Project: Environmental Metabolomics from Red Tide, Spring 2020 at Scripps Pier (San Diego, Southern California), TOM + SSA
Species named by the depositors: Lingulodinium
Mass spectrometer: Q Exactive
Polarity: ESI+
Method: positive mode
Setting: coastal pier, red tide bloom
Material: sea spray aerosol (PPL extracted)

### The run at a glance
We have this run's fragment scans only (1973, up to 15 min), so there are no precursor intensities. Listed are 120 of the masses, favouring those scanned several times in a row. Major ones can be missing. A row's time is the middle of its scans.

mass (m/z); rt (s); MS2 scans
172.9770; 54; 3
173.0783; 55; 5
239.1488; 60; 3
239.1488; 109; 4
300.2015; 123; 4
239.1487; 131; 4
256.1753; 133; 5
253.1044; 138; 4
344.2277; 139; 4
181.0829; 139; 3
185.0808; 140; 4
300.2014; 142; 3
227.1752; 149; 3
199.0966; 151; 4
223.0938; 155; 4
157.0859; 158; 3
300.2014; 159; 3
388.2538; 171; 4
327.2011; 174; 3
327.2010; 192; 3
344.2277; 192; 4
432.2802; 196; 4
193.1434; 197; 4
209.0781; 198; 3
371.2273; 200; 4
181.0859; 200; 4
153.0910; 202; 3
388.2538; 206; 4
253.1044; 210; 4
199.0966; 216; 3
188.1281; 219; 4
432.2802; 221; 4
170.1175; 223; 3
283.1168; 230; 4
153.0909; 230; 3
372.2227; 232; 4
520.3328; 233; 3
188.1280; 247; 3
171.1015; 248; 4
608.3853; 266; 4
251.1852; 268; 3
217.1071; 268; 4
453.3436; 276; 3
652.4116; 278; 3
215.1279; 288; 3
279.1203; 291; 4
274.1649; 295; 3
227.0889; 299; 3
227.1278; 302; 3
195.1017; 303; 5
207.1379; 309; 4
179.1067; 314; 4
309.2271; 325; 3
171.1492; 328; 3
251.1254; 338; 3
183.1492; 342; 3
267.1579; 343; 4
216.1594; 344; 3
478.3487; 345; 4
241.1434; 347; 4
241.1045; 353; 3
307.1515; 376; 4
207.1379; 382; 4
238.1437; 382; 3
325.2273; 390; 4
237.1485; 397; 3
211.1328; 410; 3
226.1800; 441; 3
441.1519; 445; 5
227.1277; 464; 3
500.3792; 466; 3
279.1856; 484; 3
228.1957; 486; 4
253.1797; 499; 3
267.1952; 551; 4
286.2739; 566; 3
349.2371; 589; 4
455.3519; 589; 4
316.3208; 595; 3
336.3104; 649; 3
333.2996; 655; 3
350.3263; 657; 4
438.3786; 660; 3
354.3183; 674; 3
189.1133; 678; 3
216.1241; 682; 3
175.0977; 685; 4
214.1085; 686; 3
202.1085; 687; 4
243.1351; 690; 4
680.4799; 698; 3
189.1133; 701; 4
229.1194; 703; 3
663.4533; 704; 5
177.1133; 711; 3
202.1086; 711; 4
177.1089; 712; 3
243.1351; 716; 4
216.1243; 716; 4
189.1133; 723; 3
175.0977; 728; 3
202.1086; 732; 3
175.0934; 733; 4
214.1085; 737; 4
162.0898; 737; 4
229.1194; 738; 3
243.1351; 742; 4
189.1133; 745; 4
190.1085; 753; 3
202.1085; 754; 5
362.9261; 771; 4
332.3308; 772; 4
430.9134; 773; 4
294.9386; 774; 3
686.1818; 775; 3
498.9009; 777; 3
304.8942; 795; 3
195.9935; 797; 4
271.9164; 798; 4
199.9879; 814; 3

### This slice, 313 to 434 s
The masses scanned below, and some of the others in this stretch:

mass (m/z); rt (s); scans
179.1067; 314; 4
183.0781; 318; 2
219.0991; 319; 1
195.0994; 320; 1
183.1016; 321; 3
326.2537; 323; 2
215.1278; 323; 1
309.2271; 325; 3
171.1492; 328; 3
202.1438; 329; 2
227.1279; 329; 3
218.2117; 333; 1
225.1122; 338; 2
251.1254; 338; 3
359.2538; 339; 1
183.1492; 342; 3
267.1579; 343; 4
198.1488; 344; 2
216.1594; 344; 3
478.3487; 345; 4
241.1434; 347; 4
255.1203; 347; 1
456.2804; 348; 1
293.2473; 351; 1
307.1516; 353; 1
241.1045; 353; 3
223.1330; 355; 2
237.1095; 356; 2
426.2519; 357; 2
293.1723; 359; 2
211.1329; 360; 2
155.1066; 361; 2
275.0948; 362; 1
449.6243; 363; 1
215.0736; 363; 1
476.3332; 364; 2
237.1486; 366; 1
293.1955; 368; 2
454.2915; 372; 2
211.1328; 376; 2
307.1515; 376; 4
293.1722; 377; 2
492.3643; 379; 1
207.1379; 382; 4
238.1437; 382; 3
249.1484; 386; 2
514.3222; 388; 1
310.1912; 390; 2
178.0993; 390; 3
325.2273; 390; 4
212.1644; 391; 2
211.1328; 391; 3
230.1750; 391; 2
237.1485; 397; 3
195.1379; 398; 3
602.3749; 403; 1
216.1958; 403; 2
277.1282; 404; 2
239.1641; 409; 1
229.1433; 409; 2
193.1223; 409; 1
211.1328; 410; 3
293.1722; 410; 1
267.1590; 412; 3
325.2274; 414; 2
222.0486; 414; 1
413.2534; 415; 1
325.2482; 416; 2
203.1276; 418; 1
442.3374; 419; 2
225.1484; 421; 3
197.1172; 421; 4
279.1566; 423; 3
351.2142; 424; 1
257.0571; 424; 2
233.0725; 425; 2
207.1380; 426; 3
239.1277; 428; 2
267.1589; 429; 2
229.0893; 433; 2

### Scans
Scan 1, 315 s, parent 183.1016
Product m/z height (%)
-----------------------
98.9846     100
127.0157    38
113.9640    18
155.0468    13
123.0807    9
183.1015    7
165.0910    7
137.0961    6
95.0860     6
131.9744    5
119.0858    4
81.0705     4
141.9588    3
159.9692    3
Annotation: The ion is C10H15O3+. This scan alone may not settle the call. Some main peaks are unassigned, so the spectrum may be mixed.

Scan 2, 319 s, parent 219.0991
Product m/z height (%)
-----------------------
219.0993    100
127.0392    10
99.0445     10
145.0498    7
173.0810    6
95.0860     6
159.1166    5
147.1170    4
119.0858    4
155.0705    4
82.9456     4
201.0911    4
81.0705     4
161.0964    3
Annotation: Best ion formula, uncertain: C11H16NaO3+. Estimated probability 0.68.
Chance of each structure for C11H16O3 [M+Na]+:
- 0.25 CC(C)COC(=O)CCc1ccco1
- 0.75 other
Annotated peaks:
- 81.0705 = C6H9+
- 95.0860 = C7H11+
- 99.0445 = C5H7O2+
- 119.0858 = C9H11+
- 127.0392 = C6H7O3+ (loss of C5H9Na)
- 155.0705 = C8H11O3+ (loss of C3H5Na)
- 161.0964 = C11H13O+
- 219.0993 = C11H16NaO3+ (precursor)

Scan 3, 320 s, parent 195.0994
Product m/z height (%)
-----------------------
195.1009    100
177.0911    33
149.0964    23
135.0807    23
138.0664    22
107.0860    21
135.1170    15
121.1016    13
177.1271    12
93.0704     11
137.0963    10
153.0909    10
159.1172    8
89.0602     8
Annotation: Best ion formula, uncertain: C9H16NaO3+. Estimated probability 0.59.
Annotated peaks:
- 89.0602 = C4H9O2+
- 93.0704 = C7H9+
- 107.0860 = C8H11+
- 121.1016 = C9H13+
- 135.0807 = C9H11O+
- 137.0963 = C9H13O+
- 153.0909 = C9H13O2+
- 195.1009 = C9H16NaO3+ (precursor)

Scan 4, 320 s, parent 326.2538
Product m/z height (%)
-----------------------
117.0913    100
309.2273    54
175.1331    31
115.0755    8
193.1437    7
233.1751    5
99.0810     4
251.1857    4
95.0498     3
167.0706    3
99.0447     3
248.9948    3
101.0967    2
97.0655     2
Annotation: [M+NH4]+ of C15H32O6; a weak lead is PPG (5), CC(O)COC(C)COC(C)COC(C)COC(C)CO or something close to it. Estimated probability 0.56. Class: Organooxygen compounds.
Chance of each structure for C15H32O6 [M+NH4]+:
- 0.33 PPG (5), CC(O)COC(C)COC(C)COC(C)COC(C)CO
- 0.22 OCCCOCCCOCCCOCCCOCCCO
- 0.06 CC(O)COCC(C)OCC(C)OCC(C)OCC(C)O (in silico)
- 0.04 CC(O)COC(C)COCC(C)OCC(C)OCC(C)O
- 0.03 CC(O)COCC(C)OC(C)COCC(C)OC(C)CO
- 0.32 other
Annotated peaks:
- 99.0810 = C6H11O+
- 115.0755 = C6H11O2+
- 117.0913 = C6H13O2+
- 175.1331 = C9H19O3+
- 193.1437 = C9H21O4+
- 233.1751 = C12H25O4+
- 309.2273 = C15H33O6+ (loss of NH3)

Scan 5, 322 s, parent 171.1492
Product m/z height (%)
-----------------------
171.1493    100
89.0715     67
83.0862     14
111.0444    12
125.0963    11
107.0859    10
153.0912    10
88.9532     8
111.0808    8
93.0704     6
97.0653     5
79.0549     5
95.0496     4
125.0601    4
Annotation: C9H19N2O+; most likely C9H18N2O as [M+H]+. No structure assigned. Estimated probability 0.94.
Annotated peaks:
- 79.0549 = C6H7+
- 83.0862 = C6H11+ (loss of C3H8N2O)
- 89.0715 = C3H9N2O+ (loss of C6H10)
- 93.0704 = C7H9+
- 97.0653 = C6H9O+ (loss of C3H10N2)
- 107.0859 = C8H11+
- 111.0808 = C7H11O+ (loss of C2H8N2)
- 125.0963 = C8H13O+ (loss of CH6N2)
- 171.1493 = C9H19N2O+ (precursor)

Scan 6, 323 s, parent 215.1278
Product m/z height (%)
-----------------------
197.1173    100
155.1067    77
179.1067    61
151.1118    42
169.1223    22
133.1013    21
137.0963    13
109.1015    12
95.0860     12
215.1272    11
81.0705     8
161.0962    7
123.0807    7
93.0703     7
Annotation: The ion is C11H19O4+. Estimated probability 1.00.
Annotated peaks:
- 81.0705 = C6H9+
- 93.0703 = C7H9+
- 95.0860 = C7H11+
- 109.1015 = C8H13+
- 123.0807 = C8H11O+ (loss of C3H8O3)
- 133.1013 = C10H13+
- 137.0963 = C9H13O+ (loss of C2H6O3)
- 151.1118 = C10H15O+ (loss of CH2O2 + H2O)
- 155.1067 = C9H15O2+ (loss of C2H4O2)
- 161.0962 = C11H13O+ (loss of 3 H2O)
- 169.1223 = C10H17O2+ (loss of CH2O2)
- 179.1067 = C11H15O2+ (loss of 2 H2O)
- 197.1173 = C11H17O3+ (loss of H2O)
- 215.1272 = C11H19O4+ (precursor)

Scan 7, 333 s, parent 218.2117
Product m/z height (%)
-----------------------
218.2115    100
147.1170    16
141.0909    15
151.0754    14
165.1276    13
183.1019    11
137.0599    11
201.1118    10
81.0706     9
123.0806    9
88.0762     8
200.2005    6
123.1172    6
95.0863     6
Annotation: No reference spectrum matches. No formula scored well. By mass alone: 88.0762 C4H10NO+.

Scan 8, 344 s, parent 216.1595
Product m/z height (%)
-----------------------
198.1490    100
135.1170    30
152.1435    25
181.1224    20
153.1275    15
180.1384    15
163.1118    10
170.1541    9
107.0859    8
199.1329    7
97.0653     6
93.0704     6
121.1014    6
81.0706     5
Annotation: C11H22NO3+; most likely C11H21NO3 as [M+H]+. No structure assigned. Estimated probability 1.00.
Chance of each structure for C11H21NO3 [M+H]+:
- 0.19 11-amino-11-oxoundecanoic acid, NC(=O)CCCCCCCCCC(=O)O (in silico)
- 0.03 11-amino-2-oxoundecanoic acid, NCCCCCCCCCC(=O)C(=O)O
- 0.78 other
Annotated peaks:
- 81.0706 = C6H9+
- 93.0704 = C7H9+
- 97.0653 = C6H9O+
- 107.0859 = C8H11+
- 121.1014 = C9H13+
- 135.1170 = C10H15+
- 152.1435 = C10H18N+ (loss of CH2O2 + H2O)
- 153.1275 = C10H17O+ (loss of CH5NO2)
- 163.1118 = C11H15O+ (loss of 2 H2O + NH3)
- 170.1541 = C10H20NO+ (loss of CH2O2)
- 180.1384 = C11H18NO+ (loss of 2 H2O)
- 181.1224 = C11H17O2+ (loss of H2O + NH3)
- 198.1490 = C11H20NO2+ (loss of H2O)
- 199.1329 = C11H19O3+ (loss of NH3)

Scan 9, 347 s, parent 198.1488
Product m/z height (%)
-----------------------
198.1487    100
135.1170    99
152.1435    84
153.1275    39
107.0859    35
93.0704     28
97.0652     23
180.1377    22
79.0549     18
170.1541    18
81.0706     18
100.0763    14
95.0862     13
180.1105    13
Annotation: Comes out with scan 8, and the two masses fit one molecule, C11H21NO3, as [M+H]+ there and [M+H-H2O]+ here. So this ion is probably C11H20NO2+.
Annotated peaks:
- 79.0549 = C6H7+
- 81.0706 = C6H9+
- 93.0704 = C7H9+
- 95.0862 = C7H11+
- 97.0652 = C6H9O+
- 100.0763 = C5H10NO+ (loss of C6H10O)
- 107.0859 = C8H11+ (loss of C3H9NO2)
- 135.1170 = C10H15+ (loss of CH5NO2)
- 152.1435 = C10H18N+ (loss of CH2O2)
- 153.1275 = C10H17O+ (loss of CH3NO)
- 170.1541 = C10H20NO+ (loss of CO)
- 198.1487 = C11H20NO2+ (precursor)

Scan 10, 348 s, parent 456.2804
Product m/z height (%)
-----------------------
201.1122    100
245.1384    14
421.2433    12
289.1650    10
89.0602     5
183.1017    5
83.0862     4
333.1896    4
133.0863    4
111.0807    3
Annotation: C20H42NO10+; most likely C20H38O10 as [M+NH4]+. No structure assigned. Estimated probability 0.99.
Chance of each structure for C20H38O10 [M+NH4]+:
- 0.18 O=C(O)CCCCCCC(=O)OCCOCCOCCOCCOCCOCCO (in silico)
- 0.82 other
Annotated peaks:
- 83.0862 = C6H11+
- 89.0602 = C4H9O2+
- 183.1017 = C10H15O3+
- 201.1122 = C10H17O4+
- 245.1384 = C12H21O5+

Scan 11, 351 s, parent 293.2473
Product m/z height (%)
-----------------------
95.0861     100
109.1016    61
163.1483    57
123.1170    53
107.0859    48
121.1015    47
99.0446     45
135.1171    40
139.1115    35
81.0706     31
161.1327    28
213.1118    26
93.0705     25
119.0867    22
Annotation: The ion is C19H33O2+. Estimated probability 1.00.
Annotated peaks:
- 81.0706 = C6H9+
- 93.0705 = C7H9+
- 95.0861 = C7H11+
- 99.0446 = C5H7O2+
- 107.0859 = C8H11+
- 109.1016 = C8H13+
- 119.0867 = C9H11+
- 121.1015 = C9H13+
- 123.1170 = C9H15+
- 135.1171 = C10H15+
- 139.1115 = C9H15O+
- 161.1327 = C12H17+
- 163.1483 = C12H19+

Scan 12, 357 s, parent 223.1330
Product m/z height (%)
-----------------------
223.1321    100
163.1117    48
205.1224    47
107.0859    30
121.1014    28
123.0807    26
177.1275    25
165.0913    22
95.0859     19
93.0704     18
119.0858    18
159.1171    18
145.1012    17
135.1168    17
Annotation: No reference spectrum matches. No formula scored well. Mass differences fit H2O to 205.1224, CH2O2 to 177.1275, C2H4O2 to 163.1117, CH2O2 + H2O to 159.1171. By mass alone: 159.1171 C12H15+, 145.1012 C11H13+, 135.1168 C10H15+, 123.0807 C8H11O+, 121.1014 C9H13+, 119.0858 C9H11+, 107.0859 C8H11+, 95.0859 C7H11+, 93.0704 C7H9+.

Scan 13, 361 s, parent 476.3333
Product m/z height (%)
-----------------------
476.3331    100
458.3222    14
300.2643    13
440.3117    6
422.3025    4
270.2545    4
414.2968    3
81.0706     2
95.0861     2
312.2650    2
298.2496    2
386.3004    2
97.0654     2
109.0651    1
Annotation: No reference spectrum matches. No formula scored well. Mass differences fit 3 H2O to 422.3025. By mass alone: 109.0651 C7H9O+, 97.0654 C6H9O+, 95.0861 C7H11+, 81.0706 C6H9+.

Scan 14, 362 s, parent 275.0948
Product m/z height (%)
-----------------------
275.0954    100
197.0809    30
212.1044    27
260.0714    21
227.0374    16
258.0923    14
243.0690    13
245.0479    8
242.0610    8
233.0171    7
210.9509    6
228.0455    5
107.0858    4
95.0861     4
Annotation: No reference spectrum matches. Ranked ion formulas (unconfirmed): C12H19O5S+ 0.67. Top candidate: [M+H]+ of C12H18O5S. Assuming C12H19O5S+: peaks explained: 245.0479 C10H13O5S+, 243.0690 C11H15O4S+, 227.0374 C10H11O4S+, 197.0809 C10H13O4+, 107.0858 C8H11+, 95.0861 C7H11+. Mass differences fit CH4O to 243.0690.

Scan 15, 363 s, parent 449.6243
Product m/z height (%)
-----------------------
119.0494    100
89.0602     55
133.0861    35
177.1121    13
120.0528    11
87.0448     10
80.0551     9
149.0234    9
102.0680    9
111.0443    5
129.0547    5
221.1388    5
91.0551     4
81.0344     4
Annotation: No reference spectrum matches. No formula scored well. By mass alone: 149.0234 C8H5O3+, 133.0861 C6H13O3+, 129.0547 C6H9O3+, 111.0443 C6H7O2+, 89.0602 C4H9O2+, 87.0448 C4H7O2+. Commonly read as 133.0861 (polyethylene glycol unit), 89.0602 (polyethylene glycol unit), though other structures fit.

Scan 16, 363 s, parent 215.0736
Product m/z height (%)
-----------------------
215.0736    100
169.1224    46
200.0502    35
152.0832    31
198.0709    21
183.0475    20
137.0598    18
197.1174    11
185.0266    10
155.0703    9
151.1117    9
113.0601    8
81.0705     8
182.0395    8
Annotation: C10H15O3S+; most likely C10H14O3S as [M+H]+. No structure assigned. Estimated probability 0.98.
Chance of each structure for C10H14O3S [M+H]+:
- 0.17 Tolmesoxide, COc1cc(C)c([S+](C)[O-])cc1OC
- 0.83 other
Annotated peaks:
- 81.0705 = C6H9+
- 113.0601 = C6H9O2+
- 137.0598 = C8H9O2+ (loss of C2H6OS)
- 151.1117 = C10H15O+ (loss of O2S)
- 152.0832 = C9H12O2+•
- 155.0703 = C8H11O3+ (loss of C2H4S)
- 182.0395 = C9H10O2S+•
- 183.0475 = C9H11O2S+ (loss of CH4O)
- 185.0266 = C8H9O3S+ (loss of C2H6)
- 198.0709 = C10H14O2S+•
- 200.0502 = C9H12O3S+•
- 215.0736 = C10H15O3S+ (precursor)

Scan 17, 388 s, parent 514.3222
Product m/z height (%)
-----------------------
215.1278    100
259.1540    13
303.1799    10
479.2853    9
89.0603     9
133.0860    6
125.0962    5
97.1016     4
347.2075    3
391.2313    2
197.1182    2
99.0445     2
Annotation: C23H48NO11+; most likely C23H44O11 as [M+NH4]+. No structure assigned. Estimated probability 0.88.
Chance of each structure for C23H44O11 [M+NH4]+:
- 0.15 O=C(O)CCCCCCCC(=O)OCCOCCOCCOCCOCCOCCOCCO (in silico)
- 0.07 O=C(CCCCCCCC(=O)OCCOCCOCCOCCO)OCCOCCOCCO (in silico)
- 0.78 other
Annotated peaks:
- 89.0603 = C4H9O2+
- 97.1016 = C7H13+
- 125.0962 = C8H13O+
- 133.0860 = C6H13O3+
- 215.1278 = C11H19O4+
- 259.1540 = C13H23O5+
- 479.2853 = C23H43O10+ (loss of H2O + NH3)

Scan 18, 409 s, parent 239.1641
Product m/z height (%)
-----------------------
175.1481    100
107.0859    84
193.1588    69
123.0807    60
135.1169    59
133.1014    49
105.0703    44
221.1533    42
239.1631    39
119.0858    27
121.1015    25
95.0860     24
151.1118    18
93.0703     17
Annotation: C14H23O3+; most likely C14H22O3 as [M+H]+. No structure assigned. Estimated probability 0.84.
Annotated peaks:
- 93.0703 = C7H9+
- 95.0860 = C7H11+
- 105.0703 = C8H9+
- 107.0859 = C8H11+
- 119.0858 = C9H11+
- 121.1015 = C9H13+
- 123.0807 = C8H11O+
- 133.1014 = C10H13+
- 135.1169 = C10H15+
- 151.1118 = C10H15O+ (loss of C4H8O2)
- 175.1481 = C13H19+ (loss of CH2O2 + H2O)
- 193.1588 = C13H21O+ (loss of CH2O2)
- 239.1631 = C14H23O3+ (precursor)

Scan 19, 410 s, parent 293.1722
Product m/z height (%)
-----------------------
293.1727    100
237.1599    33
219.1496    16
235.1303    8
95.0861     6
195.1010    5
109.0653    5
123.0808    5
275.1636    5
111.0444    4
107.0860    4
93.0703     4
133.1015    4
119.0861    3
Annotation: Best ion formula, uncertain: C15H26NaO4+. Possibly formed in the source.

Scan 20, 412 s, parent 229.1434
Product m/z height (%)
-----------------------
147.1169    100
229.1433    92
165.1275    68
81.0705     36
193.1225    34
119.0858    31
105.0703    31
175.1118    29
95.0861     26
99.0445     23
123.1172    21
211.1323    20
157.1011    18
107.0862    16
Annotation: C12H20O4, [M+H]+: FA 12:2;O2 or an isomer (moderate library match).
Annotated peaks:
- 81.0705 = C6H9+
- 95.0861 = C7H11+
- 105.0703 = C8H9+
- 107.0862 = C8H11+
- 119.0858 = C9H11+
- 123.1172 = C9H15+
- 147.1169 = C11H15+
- 157.1011 = C12H13+
- 165.1275 = C11H17O+ (loss of CH2O2 + H2O)
- 175.1118 = C12H15O+ (loss of 3 H2O)
- 193.1225 = C12H17O2+ (loss of 2 H2O)
- 229.1433 = C12H21O4+ (precursor)

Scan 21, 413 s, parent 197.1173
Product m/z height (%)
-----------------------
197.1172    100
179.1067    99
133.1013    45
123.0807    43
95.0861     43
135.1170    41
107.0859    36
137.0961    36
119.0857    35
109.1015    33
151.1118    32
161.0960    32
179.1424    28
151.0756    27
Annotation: The ion is C11H17O3+. Estimated probability 1.00.
Annotated peaks:
- 95.0861 = C7H11+
- 107.0859 = C8H11+ (loss of C3H6O3)
- 109.1015 = C8H13+ (loss of C3H4O3)
- 119.0857 = C9H11+ (loss of C2H6O3)
- 123.0807 = C8H11O+ (loss of C3H6O2)
- 133.1013 = C10H13+ (loss of CH2O2 + H2O)
- 135.1170 = C10H15+ (loss of CH2O3)
- 137.0961 = C9H13O+ (loss of C2H4O2)
- 151.0756 = C9H11O2+ (loss of C2H6O)
- 151.1118 = C10H15O+ (loss of CH2O2)
- 161.0960 = C11H13O+ (loss of 2 H2O)
- 179.1067 = C11H15O2+ (loss of H2O)
- 197.1172 = C11H17O3+ (precursor)

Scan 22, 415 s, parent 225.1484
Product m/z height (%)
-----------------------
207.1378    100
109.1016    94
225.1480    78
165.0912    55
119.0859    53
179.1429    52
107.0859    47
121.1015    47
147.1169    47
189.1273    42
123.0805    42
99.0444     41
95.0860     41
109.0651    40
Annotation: The ion is C13H21O3+. Estimated probability 1.00.
Annotated peaks:
- 95.0860 = C7H11+
- 99.0444 = C5H7O2+
- 107.0859 = C8H11+
- 109.0651 = C7H9O+
- 109.1016 = C8H13+
- 119.0859 = C9H11+
- 121.1015 = C9H13+
- 123.0805 = C8H11O+
- 147.1169 = C11H15+ (loss of C2H6O3)
- 165.0912 = C10H13O2+ (loss of C3H8O)
- 179.1429 = C12H19O+ (loss of CH2O2)
- 189.1273 = C13H17O+ (loss of 2 H2O)
- 207.1378 = C13H19O2+ (loss of H2O)
- 225.1480 = C13H21O3+ (precursor)

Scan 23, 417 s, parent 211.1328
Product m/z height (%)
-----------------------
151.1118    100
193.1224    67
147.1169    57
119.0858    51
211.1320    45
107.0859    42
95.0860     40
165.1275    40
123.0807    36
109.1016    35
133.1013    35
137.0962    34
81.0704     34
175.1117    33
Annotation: Appears at about the same time as scan 20, and together they fit one molecule, C12H20O4, as [M+H]+ there and [M+H-H2O]+ here. The ion is then C12H19O3+.
Annotated peaks:
- 81.0704 = C6H9+
- 95.0860 = C7H11+
- 107.0859 = C8H11+
- 109.1016 = C8H13+
- 119.0858 = C9H11+ (loss of C3H8O3)
- 123.0807 = C8H11O+ (loss of C4H8O2)
- 133.1013 = C10H13+ (loss of C2H6O3)
- 137.0962 = C9H13O+ (loss of C3H6O2)
- 147.1169 = C11H15+ (loss of CH2O2 + H2O)
- 151.1118 = C10H15O+ (loss of C2H4O2)
- 165.1275 = C11H17O+ (loss of CH2O2)
- 175.1117 = C12H15O+ (loss of 2 H2O)
- 193.1224 = C12H17O2+ (loss of H2O)
- 211.1320 = C12H19O3+ (precursor)

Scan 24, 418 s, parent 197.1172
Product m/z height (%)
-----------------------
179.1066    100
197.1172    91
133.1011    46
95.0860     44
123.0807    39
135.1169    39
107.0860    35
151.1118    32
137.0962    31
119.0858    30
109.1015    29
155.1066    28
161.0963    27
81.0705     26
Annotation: Likely Loliolide, CC1(C)CC(O)CC2(C)OC(=O)C=C12 or a close isomer (C11H16O3, [M+H]+). Estimated probability 0.76.
Chance of each structure for C11H16O3 [M+H]+:
- 0.40 Loliolide, CC1(C)CC(O)CC2(C)OC(=O)C=C12
- 0.60 other
Annotated peaks:
- 81.0705 = C6H9+
- 95.0860 = C7H11+
- 107.0860 = C8H11+ (loss of C3H6O3)
- 109.1015 = C8H13+ (loss of C3H4O3)
- 119.0858 = C9H11+ (loss of C2H6O3)
- 123.0807 = C8H11O+ (loss of C3H6O2)
- 133.1011 = C10H13+ (loss of CH2O2 + H2O)
- 135.1169 = C10H15+ (loss of CH2O3)
- 137.0962 = C9H13O+ (loss of C2H4O2)
- 151.1118 = C10H15O+ (loss of CH2O2)
- 155.1066 = C9H15O2+ (loss of C2H2O)
- 161.0963 = C11H13O+ (loss of 2 H2O)
- 179.1066 = C11H15O2+ (loss of H2O)
- 197.1172 = C11H17O3+ (precursor)

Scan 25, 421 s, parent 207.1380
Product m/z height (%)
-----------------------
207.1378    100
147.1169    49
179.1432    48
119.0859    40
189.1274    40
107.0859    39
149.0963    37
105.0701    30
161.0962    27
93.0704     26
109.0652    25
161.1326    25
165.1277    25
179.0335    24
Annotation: The ion is C13H19O2+. Estimated probability 1.00.
Annotated peaks:
- 93.0704 = C7H9+
- 105.0701 = C8H9+
- 107.0859 = C8H11+
- 109.0652 = C7H9O+ (loss of C6H10O)
- 119.0859 = C9H11+ (loss of C4H8O2)
- 147.1169 = C11H15+ (loss of C2H4O2)
- 149.0963 = C10H13O+ (loss of C3H6O)
- 161.0962 = C11H13O+ (loss of C2H6O)
- 161.1326 = C12H17+ (loss of CH2O2)
- 165.1277 = C11H17O+ (loss of C2H2O)
- 179.1432 = C12H19O+ (loss of CO)
- 189.1274 = C13H17O+ (loss of H2O)
- 207.1378 = C13H19O2+ (precursor)

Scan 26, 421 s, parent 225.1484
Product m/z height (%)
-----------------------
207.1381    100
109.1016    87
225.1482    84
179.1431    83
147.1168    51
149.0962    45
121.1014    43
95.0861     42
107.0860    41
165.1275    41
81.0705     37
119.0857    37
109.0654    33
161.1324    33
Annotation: C13H21O3+; most likely C13H20O3 as [M+H]+. No structure assigned. Estimated probability 0.86.
Annotated peaks:
- 81.0705 = C6H9+
- 95.0861 = C7H11+
- 107.0860 = C8H11+
- 109.0654 = C7H9O+
- 109.1016 = C8H13+
- 119.0857 = C9H11+
- 121.1014 = C9H13+
- 147.1168 = C11H15+ (loss of C2H6O3)
- 149.0962 = C10H13O+ (loss of C3H8O2)
- 161.1324 = C12H17+ (loss of CH2O2 + H2O)
- 165.1275 = C11H17O+ (loss of C2H4O2)
- 179.1431 = C12H19O+ (loss of CH2O2)
- 207.1381 = C13H19O2+ (loss of H2O)
- 225.1482 = C13H21O3+ (precursor)

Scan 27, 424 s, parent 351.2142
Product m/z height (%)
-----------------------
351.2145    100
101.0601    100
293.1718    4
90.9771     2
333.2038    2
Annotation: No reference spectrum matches. Ranked ion formulas (unconfirmed): C18H32NaO5+ 0.09. By mass alone: 101.0601 C5H9O2+.

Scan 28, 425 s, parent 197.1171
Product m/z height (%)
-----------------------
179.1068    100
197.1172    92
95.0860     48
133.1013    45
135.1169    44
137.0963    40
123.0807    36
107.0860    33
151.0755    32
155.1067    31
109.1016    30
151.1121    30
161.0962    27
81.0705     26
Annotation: Formula C11H16O3, ion [M+H]+. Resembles Loliolide (CC1(C)CC(O)CC2(C)OC(=O)C=C12) but not peak for peak; possibly an isomer.
Annotated peaks:
- 81.0705 = C6H9+
- 95.0860 = C7H11+
- 107.0860 = C8H11+ (loss of C3H6O3)
- 109.1016 = C8H13+ (loss of C3H4O3)
- 123.0807 = C8H11O+ (loss of C3H6O2)
- 133.1013 = C10H13+ (loss of CH2O2 + H2O)
- 135.1169 = C10H15+ (loss of CH2O3)
- 137.0963 = C9H13O+ (loss of C2H4O2)
- 151.0755 = C9H11O2+ (loss of C2H6O)
- 151.1121 = C10H15O+ (loss of CH2O2)
- 161.0962 = C11H13O+ (loss of 2 H2O)
- 179.1068 = C11H15O2+ (loss of H2O)
- 197.1172 = C11H17O3+ (precursor)

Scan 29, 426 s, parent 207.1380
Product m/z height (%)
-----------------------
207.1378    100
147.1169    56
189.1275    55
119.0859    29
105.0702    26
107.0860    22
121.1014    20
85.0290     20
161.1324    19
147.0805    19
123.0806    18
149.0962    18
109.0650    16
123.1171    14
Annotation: The ion is C13H19O2+. Estimated probability 1.00.
Annotated peaks:
- 85.0290 = C4H5O2+
- 105.0702 = C8H9+
- 107.0860 = C8H11+
- 109.0650 = C7H9O+ (loss of C6H10O)
- 119.0859 = C9H11+ (loss of C4H8O2)
- 121.1014 = C9H13+ (loss of C4H6O2)
- 123.0806 = C8H11O+ (loss of C5H8O)
- 123.1171 = C9H15+ (loss of C4H4O2)
- 147.0805 = C10H11O+ (loss of C3H8O)
- 147.1169 = C11H15+ (loss of C2H4O2)
- 149.0962 = C10H13O+ (loss of C3H6O)
- 161.1324 = C12H17+ (loss of CH2O2)
- 189.1275 = C13H17O+ (loss of H2O)
- 207.1378 = C13H19O2+ (precursor)

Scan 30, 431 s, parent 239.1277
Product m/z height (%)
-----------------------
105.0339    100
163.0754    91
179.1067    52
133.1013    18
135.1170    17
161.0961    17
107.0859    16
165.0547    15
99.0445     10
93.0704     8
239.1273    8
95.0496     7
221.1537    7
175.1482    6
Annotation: C13H19O4+; most likely C13H18O4 as [M+H]+. No structure assigned. Estimated probability 0.97. Class: Benzene and substituted derivatives.
Annotated peaks:
- 93.0704 = C7H9+
- 95.0496 = C6H7O+
- 99.0445 = C5H7O2+
- 105.0339 = C7H5O+
- 107.0859 = C8H11+
- 133.1013 = C10H13+
- 135.1170 = C10H15+
- 161.0961 = C11H13O+ (loss of C2H6O3)
- 163.0754 = C10H11O2+ (loss of C3H8O2)
- 165.0547 = C9H9O3+ (loss of C4H10O)
- 179.1067 = C11H15O2+ (loss of C2H4O2)
- 239.1273 = C13H19O4+ (precursor)

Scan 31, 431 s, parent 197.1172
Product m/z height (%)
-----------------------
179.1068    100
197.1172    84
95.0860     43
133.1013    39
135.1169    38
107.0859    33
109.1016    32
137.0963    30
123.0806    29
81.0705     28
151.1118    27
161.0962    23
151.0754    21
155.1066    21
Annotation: Formula C11H16O3, ion [M+H]+. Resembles Loliolide (CC1(C)CC(O)CC2(C)OC(=O)C=C12) but not peak for peak; possibly an isomer.
Annotated peaks:
- 81.0705 = C6H9+
- 95.0860 = C7H11+
- 107.0859 = C8H11+ (loss of C3H6O3)
- 109.1016 = C8H13+ (loss of C3H4O3)
- 123.0806 = C8H11O+ (loss of C3H6O2)
- 133.1013 = C10H13+ (loss of CH2O2 + H2O)
- 135.1169 = C10H15+ (loss of CH2O3)
- 137.0963 = C9H13O+ (loss of C2H4O2)
- 151.0754 = C9H11O2+ (loss of C2H6O)
- 151.1118 = C10H15O+ (loss of CH2O2)
- 161.0962 = C11H13O+ (loss of 2 H2O)
- 179.1068 = C11H15O2+ (loss of H2O)
- 197.1172 = C11H17O3+ (precursor)

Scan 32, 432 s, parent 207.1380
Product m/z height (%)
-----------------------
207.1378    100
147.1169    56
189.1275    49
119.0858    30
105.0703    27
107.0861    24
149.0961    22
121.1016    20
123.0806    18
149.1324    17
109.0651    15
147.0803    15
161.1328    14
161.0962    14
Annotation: The ion is C13H19O2+. Estimated probability 1.00.
Annotated peaks:
- 105.0703 = C8H9+
- 107.0861 = C8H11+
- 109.0651 = C7H9O+ (loss of C6H10O)
- 119.0858 = C9H11+ (loss of C4H8O2)
- 121.1016 = C9H13+ (loss of C4H6O2)
- 123.0806 = C8H11O+ (loss of C5H8O)
- 147.0803 = C10H11O+ (loss of C3H8O)
- 147.1169 = C11H15+ (loss of C2H4O2)
- 149.0961 = C10H13O+ (loss of C3H6O)
- 149.1324 = C11H17+ (loss of C2H2O2)
- 161.0962 = C11H13O+ (loss of C2H6O)
- 161.1328 = C12H17+ (loss of CH2O2)
- 189.1275 = C13H17O+ (loss of H2O)
- 207.1378 = C13H19O2+ (precursor)

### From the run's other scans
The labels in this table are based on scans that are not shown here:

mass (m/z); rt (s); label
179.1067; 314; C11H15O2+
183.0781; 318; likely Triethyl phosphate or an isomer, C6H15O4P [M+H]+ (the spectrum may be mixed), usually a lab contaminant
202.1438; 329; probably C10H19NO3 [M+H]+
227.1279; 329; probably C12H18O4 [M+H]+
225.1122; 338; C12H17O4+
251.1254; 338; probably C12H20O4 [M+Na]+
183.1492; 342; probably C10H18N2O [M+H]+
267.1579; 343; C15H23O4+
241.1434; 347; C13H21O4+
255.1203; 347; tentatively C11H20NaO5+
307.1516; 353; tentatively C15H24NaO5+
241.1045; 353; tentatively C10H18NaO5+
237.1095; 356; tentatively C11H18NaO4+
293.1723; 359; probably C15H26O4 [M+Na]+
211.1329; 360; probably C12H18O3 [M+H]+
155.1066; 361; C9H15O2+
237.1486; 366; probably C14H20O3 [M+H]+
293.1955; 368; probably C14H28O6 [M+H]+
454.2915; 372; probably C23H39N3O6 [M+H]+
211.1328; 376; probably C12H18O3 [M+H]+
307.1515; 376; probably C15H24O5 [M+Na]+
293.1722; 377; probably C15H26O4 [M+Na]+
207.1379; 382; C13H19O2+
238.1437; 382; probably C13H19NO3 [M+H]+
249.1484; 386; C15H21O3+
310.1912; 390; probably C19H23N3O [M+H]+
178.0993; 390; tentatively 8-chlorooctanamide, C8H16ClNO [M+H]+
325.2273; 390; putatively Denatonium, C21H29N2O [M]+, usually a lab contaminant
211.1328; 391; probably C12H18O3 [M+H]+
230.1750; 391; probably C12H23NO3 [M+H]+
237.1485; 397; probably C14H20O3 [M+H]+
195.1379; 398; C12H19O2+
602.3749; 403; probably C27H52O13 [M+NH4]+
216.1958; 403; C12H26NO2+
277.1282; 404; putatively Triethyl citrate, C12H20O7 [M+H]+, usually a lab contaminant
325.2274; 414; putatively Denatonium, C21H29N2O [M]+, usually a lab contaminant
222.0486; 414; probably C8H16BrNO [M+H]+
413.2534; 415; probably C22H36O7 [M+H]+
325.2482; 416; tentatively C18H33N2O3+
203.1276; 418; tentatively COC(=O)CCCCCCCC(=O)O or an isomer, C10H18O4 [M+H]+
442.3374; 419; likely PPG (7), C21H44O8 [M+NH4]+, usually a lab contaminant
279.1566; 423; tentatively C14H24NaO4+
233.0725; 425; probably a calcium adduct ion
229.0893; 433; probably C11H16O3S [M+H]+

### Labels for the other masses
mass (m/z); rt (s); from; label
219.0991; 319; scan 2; tentatively C11H16NaO3+
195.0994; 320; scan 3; tentatively C9H16NaO3+
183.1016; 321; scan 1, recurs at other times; probably C10H15O3+ (the spectrum may be mixed) (perhaps background, or a peak's tail)
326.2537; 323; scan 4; tentatively PPG (5) or an isomer, C15H32O6 [M+NH4]+, usually a lab contaminant
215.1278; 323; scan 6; C11H19O4+
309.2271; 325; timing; probably [M+H]+ of the molecule that gives 326.2537 (tentatively PPG (5) or an isomer), usually a lab contaminant
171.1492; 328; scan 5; probably C9H18N2O [M+H]+
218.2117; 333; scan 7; not assigned
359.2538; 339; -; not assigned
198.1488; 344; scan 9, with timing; probably [M+H-H2O]+ of the molecule that gives 216.1594 (C11H21NO3)
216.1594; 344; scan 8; probably C11H21NO3 [M+H]+
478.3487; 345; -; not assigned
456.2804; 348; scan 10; probably C20H38O10 [M+NH4]+
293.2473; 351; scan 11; C19H33O2+
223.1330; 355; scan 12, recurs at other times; not assigned (perhaps background, or a peak's tail)
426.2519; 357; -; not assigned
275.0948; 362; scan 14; not assigned
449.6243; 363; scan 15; not assigned
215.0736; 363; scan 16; probably C10H14O3S [M+H]+
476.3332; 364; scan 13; not assigned
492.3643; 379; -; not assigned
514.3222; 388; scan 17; probably C23H44O11 [M+NH4]+
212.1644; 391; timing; probably [M+H-H2O]+ of the molecule that gives 230.1750 (C12H23NO3)
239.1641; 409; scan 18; probably C14H22O3 [M+H]+
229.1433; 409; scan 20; tentatively FA 12:2;O2 or an isomer, C12H20O4 [M+H]+
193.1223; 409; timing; probably [M+H-2H2O]+ of the molecule that gives 229.1433 (tentatively FA 12:2;O2 or an isomer)
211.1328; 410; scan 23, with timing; probably [M+H-H2O]+ of the molecule that gives 229.1433 (tentatively FA 12:2;O2 or an isomer)
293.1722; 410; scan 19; tentatively C15H26NaO4+
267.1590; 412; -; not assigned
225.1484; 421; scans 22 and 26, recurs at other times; probably C13H20O3 [M+H]+ (perhaps background, or a peak's tail)
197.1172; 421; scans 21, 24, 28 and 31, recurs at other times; likely Loliolide or an isomer, C11H16O3 [M+H]+ (perhaps background, or a peak's tail)
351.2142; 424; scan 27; not assigned
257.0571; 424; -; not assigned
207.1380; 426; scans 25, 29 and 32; C13H19O2+
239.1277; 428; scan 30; probably C13H18O4 [M+H]+
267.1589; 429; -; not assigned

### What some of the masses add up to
- At 323 s, 2 masses probably come from one molecule, tentatively PPG (5) or an isomer (C15H32O6), usually a lab contaminant: 326.2537 [M+NH4]+ and 309.2271 [M+H]+.
- At 344 s, 2 masses probably come from one molecule, C11H21NO3: 216.1594 [M+H]+ and 198.1488 [M+H-H2O]+.
- At 391 s, 2 masses probably come from one molecule, C12H23NO3: 230.1750 [M+H]+ and 212.1644 [M+H-H2O]+.
- At 409 s, 3 masses probably come from one molecule, tentatively FA 12:2;O2 or an isomer (C12H20O4): 229.1433 [M+H]+, 211.1328 [M+H-H2O]+ and 193.1223 [M+H-2H2O]+.